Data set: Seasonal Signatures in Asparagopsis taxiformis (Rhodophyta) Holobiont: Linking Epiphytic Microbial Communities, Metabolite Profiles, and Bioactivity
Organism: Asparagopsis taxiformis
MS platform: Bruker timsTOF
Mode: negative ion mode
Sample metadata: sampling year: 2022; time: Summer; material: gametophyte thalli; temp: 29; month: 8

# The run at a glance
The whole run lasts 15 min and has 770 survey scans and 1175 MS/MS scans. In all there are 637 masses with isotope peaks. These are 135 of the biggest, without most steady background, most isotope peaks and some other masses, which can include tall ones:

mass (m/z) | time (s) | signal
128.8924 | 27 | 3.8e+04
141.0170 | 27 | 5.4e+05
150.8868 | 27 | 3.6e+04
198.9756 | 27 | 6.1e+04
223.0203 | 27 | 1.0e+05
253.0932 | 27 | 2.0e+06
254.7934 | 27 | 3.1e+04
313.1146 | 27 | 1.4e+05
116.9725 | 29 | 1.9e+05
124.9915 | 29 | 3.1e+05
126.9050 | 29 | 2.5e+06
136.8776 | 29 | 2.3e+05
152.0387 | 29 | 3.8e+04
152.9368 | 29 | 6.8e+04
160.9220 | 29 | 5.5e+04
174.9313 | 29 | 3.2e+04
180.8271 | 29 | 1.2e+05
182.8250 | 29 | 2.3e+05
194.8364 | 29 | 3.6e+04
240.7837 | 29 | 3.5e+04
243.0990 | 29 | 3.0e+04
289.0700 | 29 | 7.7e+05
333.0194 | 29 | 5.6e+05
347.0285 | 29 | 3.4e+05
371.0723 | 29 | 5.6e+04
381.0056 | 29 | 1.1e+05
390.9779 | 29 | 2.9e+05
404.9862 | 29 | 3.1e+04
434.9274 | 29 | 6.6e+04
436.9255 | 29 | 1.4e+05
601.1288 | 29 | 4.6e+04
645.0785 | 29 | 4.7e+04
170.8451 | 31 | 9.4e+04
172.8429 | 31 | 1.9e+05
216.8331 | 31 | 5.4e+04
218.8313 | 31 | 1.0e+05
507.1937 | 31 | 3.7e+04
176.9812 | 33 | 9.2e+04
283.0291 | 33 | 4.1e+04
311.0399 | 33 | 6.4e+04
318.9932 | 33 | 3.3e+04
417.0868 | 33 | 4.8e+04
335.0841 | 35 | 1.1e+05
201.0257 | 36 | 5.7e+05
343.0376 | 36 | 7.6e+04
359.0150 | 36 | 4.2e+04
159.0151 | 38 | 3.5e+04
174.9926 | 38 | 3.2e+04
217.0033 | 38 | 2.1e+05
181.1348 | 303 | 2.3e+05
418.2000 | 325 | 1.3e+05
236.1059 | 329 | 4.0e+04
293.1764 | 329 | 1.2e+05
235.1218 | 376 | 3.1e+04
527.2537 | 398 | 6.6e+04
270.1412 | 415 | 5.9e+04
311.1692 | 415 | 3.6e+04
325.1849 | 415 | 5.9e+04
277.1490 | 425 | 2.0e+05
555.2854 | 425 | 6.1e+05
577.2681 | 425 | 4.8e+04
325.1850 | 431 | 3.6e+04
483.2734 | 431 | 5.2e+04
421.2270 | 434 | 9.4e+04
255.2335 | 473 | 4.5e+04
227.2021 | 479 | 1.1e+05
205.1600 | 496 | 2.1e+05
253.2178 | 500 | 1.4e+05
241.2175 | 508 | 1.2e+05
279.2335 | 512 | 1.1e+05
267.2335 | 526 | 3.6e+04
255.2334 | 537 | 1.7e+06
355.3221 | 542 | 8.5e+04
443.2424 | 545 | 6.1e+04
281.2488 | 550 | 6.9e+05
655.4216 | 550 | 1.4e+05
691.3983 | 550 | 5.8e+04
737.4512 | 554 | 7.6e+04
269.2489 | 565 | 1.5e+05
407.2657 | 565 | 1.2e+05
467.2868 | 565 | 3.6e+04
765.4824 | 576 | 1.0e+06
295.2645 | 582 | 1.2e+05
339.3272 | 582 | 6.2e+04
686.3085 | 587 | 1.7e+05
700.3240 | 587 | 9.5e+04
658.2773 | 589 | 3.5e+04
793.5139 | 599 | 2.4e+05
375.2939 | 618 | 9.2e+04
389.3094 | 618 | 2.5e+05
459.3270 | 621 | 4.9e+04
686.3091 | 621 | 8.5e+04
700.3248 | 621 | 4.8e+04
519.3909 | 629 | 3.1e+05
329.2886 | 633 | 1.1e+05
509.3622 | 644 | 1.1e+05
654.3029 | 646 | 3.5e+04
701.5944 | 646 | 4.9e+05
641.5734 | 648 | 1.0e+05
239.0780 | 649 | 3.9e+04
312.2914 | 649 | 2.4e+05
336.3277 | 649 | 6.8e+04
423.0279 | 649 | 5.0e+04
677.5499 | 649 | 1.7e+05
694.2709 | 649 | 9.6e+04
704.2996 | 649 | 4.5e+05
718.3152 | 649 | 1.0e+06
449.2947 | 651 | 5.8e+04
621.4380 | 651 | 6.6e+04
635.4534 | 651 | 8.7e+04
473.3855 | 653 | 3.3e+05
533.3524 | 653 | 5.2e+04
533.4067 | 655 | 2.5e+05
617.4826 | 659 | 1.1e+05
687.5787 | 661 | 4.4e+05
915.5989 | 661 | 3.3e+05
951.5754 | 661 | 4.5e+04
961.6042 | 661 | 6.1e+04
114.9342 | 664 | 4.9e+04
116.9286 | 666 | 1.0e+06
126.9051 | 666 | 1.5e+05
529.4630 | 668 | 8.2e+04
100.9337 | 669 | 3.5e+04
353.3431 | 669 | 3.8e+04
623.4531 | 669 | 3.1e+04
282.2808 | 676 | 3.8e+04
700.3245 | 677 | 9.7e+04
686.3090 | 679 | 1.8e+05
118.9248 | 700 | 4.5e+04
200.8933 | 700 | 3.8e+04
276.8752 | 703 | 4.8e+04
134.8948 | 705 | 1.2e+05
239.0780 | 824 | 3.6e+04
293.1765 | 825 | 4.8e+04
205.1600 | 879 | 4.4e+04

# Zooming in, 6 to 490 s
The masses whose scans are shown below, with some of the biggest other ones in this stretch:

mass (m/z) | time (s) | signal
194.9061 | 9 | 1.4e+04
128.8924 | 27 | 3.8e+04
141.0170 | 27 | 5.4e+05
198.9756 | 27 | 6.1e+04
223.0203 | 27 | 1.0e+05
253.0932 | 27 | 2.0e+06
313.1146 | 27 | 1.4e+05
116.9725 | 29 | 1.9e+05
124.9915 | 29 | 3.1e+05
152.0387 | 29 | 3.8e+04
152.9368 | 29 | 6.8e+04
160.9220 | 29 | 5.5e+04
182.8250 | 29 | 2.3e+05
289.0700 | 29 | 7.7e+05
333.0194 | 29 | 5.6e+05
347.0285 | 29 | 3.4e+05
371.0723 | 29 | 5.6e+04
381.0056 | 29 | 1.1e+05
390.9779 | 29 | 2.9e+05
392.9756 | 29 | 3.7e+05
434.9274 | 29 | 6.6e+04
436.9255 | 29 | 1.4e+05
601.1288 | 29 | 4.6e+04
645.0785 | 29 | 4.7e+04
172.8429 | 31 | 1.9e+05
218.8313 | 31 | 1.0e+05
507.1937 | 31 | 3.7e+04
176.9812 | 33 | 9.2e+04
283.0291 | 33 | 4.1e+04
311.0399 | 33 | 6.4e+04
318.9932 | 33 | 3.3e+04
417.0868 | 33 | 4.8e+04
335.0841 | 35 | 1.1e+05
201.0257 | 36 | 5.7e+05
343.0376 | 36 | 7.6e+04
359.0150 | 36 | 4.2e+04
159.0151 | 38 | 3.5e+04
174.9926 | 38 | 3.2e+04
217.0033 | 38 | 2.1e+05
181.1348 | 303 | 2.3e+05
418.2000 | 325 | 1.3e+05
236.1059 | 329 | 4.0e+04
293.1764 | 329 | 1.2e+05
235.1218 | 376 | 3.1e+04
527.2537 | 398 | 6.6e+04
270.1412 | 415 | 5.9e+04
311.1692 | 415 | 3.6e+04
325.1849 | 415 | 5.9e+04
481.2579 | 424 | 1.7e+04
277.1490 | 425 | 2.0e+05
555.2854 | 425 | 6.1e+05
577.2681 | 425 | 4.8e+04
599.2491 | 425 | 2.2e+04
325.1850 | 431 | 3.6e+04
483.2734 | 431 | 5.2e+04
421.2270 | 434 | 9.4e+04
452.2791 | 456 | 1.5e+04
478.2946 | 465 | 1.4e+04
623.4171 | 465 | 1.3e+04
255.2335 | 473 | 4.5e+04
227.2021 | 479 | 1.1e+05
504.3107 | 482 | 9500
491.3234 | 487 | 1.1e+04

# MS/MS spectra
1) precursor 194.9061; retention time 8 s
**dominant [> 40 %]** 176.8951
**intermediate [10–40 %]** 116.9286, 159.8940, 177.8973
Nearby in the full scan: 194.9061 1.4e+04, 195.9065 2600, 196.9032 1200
Likely inorganic or metal-containing ion. Confidence 0.80.

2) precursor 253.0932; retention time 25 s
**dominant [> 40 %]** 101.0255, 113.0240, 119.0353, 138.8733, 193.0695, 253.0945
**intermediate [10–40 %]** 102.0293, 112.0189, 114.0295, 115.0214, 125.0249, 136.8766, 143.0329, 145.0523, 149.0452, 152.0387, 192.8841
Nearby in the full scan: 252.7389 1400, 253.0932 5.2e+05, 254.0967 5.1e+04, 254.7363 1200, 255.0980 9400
Ion formula C9H17O8-; adduct and structure open. A better scan would help confirm this.

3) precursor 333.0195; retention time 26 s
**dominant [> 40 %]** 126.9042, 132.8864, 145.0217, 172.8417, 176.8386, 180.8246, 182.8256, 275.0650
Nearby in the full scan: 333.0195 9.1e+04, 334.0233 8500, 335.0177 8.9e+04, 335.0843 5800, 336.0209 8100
Ion formula probably C9H18BrO8-. A better scan would help confirm this. Much of the strong signal is not assigned to this ion.

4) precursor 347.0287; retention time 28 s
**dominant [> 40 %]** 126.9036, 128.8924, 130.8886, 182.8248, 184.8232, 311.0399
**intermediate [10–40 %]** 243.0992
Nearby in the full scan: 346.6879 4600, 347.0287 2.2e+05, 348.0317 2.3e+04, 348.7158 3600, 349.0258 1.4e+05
Likely inorganic or metal-containing ion. A better scan would help confirm this. Confidence 0.78.

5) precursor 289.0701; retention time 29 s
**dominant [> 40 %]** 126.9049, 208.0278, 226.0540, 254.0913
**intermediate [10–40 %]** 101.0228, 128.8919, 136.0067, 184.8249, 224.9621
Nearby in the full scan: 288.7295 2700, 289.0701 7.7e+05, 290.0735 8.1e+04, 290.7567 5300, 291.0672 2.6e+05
Appears at about the same time as scan 2, and the two masses fit one molecule, C9H18O8, as [M-H]- there and [M+Cl]- here. That would make the ion C9H18ClO8-.

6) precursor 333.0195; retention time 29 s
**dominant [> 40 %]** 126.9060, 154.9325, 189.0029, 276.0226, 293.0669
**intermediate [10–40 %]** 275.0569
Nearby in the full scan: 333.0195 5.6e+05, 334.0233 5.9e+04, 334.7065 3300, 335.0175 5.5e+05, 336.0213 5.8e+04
Ion formula probably C9H18BrO8-. A better scan would help confirm this. Much of the strong signal is not assigned to this ion.

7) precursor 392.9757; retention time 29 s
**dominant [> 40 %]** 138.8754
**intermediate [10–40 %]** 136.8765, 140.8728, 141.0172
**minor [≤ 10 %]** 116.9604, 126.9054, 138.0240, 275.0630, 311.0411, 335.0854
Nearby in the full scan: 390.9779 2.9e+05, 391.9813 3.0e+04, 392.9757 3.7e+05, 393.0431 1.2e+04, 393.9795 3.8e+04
Likely inorganic or metal-containing ion. Confidence 0.80.

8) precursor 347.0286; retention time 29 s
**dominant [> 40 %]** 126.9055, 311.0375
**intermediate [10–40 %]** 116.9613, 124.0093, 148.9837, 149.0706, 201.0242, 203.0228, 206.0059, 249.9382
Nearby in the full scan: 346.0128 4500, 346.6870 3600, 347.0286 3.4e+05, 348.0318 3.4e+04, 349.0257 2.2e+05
Likely inorganic or metal-containing ion. A better scan would help confirm this. Confidence 0.78.

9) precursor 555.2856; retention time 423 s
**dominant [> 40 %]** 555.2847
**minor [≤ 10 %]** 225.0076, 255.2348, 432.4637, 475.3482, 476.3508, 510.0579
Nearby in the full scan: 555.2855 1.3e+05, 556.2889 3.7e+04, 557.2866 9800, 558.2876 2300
Ion C25H47O11S-, likely [M-H]- of C25H48O11S; structure open.

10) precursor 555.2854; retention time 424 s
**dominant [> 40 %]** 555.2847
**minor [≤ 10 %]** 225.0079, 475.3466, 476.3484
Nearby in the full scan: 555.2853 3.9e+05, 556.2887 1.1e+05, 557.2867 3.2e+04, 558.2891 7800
Ion C25H47O11S-, likely [M-H]- of C25H48O11S; structure open.

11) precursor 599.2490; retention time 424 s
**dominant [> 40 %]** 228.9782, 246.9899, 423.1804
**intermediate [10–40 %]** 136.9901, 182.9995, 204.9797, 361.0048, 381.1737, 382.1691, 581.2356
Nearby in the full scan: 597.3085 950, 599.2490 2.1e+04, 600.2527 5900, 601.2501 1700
No formula scored well. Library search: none.

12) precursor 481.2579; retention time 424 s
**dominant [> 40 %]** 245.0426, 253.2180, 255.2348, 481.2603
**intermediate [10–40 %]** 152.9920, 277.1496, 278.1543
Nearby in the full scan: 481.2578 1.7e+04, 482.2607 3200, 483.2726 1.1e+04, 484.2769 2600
Ion formula C22H42O9P-; adduct and structure open. A better scan would help confirm this.

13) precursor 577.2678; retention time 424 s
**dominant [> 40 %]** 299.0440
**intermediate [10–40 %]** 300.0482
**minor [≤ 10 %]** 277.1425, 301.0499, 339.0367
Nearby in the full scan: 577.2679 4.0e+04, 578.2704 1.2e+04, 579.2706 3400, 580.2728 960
Comes out with scan 9, and the two masses fit one molecule, C25H48O11S, as [M-H]- there and [M+Na-2H]- here. Tentatively the lipid SQMG 16:0 (C25H48O11S, [M+Na-2H]-). This ion alone may not settle the call. Confidence 0.67.
Assigned peaks: 339.0367 C9H16NaO10S-; 299.0440 C9H15O9S-

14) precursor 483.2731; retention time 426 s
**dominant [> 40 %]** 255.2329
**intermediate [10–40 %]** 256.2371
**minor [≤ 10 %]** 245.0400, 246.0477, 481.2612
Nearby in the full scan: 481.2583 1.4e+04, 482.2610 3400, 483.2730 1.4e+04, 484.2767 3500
Tentatively the lipid LPG 16:0 (C22H45O9P, [M-H]-). Confidence 0.51.
Assigned peaks: 255.2329 C16H31O2-

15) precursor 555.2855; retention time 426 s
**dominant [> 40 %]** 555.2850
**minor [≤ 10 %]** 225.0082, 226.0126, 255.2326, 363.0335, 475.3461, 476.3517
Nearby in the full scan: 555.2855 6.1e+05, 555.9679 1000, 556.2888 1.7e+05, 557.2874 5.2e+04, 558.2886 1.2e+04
Appears at about the same time as scan 13, and the two masses fit one molecule, C25H48O11S, as [M+Na-2H]- there and [M-H]- here. That would make the ion C25H47O11S-.

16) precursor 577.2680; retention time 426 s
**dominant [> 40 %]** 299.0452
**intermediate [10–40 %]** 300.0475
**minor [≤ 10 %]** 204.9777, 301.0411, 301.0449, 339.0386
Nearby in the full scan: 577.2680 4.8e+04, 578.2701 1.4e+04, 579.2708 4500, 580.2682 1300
Elutes with scan 9, and together they fit one molecule, C25H48O11S, as [M-H]- there and [M+Na-2H]- here. Tentatively the lipid SQMG 16:0 (C25H48O11S, [M+Na-2H]-). This ion alone may not settle the call. Confidence 0.67.
Assigned peaks: 339.0386 C11H15O10S-; 299.0452 C9H15O9S-

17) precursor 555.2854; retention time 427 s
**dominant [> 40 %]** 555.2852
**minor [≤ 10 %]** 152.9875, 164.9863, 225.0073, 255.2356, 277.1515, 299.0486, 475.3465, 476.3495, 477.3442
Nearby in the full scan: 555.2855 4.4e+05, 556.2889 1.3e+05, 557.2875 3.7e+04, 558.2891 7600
Appears at about the same time as scan 13, and together they fit one molecule, C25H48O11S, as [M+Na-2H]- there and [M-H]- here. So this ion is probably C25H47O11S-.

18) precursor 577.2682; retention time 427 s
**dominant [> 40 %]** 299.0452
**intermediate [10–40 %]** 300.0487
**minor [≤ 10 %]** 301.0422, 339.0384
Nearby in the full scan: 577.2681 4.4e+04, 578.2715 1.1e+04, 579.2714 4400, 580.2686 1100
Appears at about the same time as scan 9, and the two masses fit one molecule, C25H48O11S, as [M-H]- there and [M+Na-2H]- here. Tentatively the lipid SQMG 16:0 (C25H48O11S, [M+Na-2H]-). This ion alone may not settle the call. Confidence 0.67.
Assigned peaks: 339.0384 C11H15O10S-; 299.0452 C9H15O9S-

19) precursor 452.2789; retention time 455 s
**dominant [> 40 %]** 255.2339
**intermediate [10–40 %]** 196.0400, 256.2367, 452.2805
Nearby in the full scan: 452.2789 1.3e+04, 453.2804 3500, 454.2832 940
Probably LPE 16:0, C21H44NO7P, as [M-H]-. Confidence 0.77.
Assigned peaks: 452.2805 C21H43NO7P- precursor; 255.2339 C16H31O2-

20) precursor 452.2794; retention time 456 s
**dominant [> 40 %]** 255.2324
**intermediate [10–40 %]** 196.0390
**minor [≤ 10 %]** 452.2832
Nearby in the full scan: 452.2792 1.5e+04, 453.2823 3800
Tentatively the lipid LPE 16:0 (C21H44NO7P, [M-H]-). Confidence 0.57.
Assigned peaks: 452.2832 C21H43NO7P- precursor; 255.2324 C16H31O2-; 196.0390 C5H11NO5P-

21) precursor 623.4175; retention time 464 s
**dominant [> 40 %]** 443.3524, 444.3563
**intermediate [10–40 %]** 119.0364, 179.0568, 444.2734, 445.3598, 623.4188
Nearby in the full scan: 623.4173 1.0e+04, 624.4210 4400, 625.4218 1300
Losses from the precursor: C6H12O6 to 443.3524. No formula scored well. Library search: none.

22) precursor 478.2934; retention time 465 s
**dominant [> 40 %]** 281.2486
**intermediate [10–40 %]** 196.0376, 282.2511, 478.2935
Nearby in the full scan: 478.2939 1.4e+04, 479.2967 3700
Ion formula C23H45NO7P-; adduct and structure open. Confidence 1.00. Likely class: Glycerophospholipids.
Assigned peaks: 478.2935 C23H45NO7P- precursor; 281.2486 C18H33O2-; 196.0376 C5H11NO5P-

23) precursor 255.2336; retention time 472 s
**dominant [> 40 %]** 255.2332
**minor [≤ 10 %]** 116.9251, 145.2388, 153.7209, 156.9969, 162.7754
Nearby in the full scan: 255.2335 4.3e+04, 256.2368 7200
Ion formula C16H31O2-; adduct and structure open. May be an in-source fragment.

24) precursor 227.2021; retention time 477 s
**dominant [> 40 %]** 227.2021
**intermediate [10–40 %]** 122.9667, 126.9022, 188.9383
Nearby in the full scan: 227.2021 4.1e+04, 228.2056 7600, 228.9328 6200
Ion formula probably C14H27O2-.

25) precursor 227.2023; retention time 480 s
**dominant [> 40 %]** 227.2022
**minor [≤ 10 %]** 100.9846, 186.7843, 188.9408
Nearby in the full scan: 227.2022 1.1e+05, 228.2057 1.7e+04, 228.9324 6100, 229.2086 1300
Ion formula probably C14H27O2-.

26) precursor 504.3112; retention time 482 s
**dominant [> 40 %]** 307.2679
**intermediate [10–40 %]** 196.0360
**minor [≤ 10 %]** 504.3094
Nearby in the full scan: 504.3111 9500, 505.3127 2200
Ion formula C25H47NO7P-; adduct and structure open. A better scan would help confirm this.

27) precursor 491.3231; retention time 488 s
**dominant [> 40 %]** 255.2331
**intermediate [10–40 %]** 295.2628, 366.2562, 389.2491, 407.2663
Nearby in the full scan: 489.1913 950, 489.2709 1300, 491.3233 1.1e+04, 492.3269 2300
Ion formula probably C25H47O9-. Confidence 0.83.
Assigned peaks: 407.2663 C20H39O8- (C5H8O lost); 255.2331 C16H31O2-

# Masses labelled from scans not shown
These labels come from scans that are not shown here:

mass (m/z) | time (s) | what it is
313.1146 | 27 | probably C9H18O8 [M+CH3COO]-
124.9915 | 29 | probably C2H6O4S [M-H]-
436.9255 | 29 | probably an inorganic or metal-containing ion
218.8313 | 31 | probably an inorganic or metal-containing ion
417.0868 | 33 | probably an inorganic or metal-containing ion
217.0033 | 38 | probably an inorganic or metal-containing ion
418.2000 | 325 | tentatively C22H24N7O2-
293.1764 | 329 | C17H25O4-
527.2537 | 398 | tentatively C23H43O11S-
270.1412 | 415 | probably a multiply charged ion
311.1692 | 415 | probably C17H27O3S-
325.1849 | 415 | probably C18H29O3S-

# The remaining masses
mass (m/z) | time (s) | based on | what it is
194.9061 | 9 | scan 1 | probably an inorganic or metal-containing ion
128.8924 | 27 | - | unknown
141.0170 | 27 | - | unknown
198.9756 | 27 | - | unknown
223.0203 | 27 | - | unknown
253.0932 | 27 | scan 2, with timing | probably [M-H]- of the molecule that gives 313.1146 (C9H18O8)
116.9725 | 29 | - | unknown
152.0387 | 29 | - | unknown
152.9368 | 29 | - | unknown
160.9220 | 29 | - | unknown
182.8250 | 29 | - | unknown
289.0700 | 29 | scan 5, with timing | probably [M+Cl]- of the molecule that gives 313.1146 (C9H18O8)
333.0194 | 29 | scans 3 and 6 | tentatively C9H18BrO8- (the spectrum may be mixed)
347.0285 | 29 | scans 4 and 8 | probably an inorganic or metal-containing ion
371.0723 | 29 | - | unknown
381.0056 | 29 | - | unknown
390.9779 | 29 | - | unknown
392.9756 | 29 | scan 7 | probably an inorganic or metal-containing ion
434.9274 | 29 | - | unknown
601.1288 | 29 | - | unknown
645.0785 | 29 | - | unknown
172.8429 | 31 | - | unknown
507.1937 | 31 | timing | probably [2M-H]- of the molecule that gives 313.1146 (C9H18O8)
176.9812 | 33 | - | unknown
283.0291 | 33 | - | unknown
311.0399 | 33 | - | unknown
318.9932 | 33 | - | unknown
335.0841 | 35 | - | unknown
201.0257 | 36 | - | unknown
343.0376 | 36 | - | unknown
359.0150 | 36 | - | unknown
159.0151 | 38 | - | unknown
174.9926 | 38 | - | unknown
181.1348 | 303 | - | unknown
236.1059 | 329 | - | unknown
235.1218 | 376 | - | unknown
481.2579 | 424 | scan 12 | probably C22H42O9P-
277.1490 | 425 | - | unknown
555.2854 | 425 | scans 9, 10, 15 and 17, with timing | probably [M-H]- of the molecule that gives 577.2681 (tentatively SQMG 16:0)
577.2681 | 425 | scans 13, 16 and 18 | tentatively SQMG 16:0, C25H48O11S [M+Na-2H]-
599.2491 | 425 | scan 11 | unknown
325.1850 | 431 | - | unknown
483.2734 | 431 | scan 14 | tentatively LPG 16:0, C22H45O9P [M-H]-
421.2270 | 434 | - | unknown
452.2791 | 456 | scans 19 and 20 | likely LPE 16:0, C21H44NO7P [M-H]-
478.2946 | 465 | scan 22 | C23H45NO7P-
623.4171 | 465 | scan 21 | unknown
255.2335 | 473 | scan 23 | probably C16H31O2-
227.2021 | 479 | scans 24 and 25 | tentatively C14H27O2-
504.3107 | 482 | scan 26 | probably C25H47NO7P-
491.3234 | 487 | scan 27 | tentatively C25H47O9-

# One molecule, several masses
- At 27 s, 4 masses probably come from one molecule, C9H18O8: 313.1146 [M+CH3COO]-, 253.0932 [M-H]-, 289.0700 [M+Cl]- and 507.1937 [2M-H]-.
- At 425 s, 2 masses probably come from one molecule, tentatively SQMG 16:0 (C25H48O11S): 577.2681 [M+Na-2H]- and 555.2854 [M-H]-.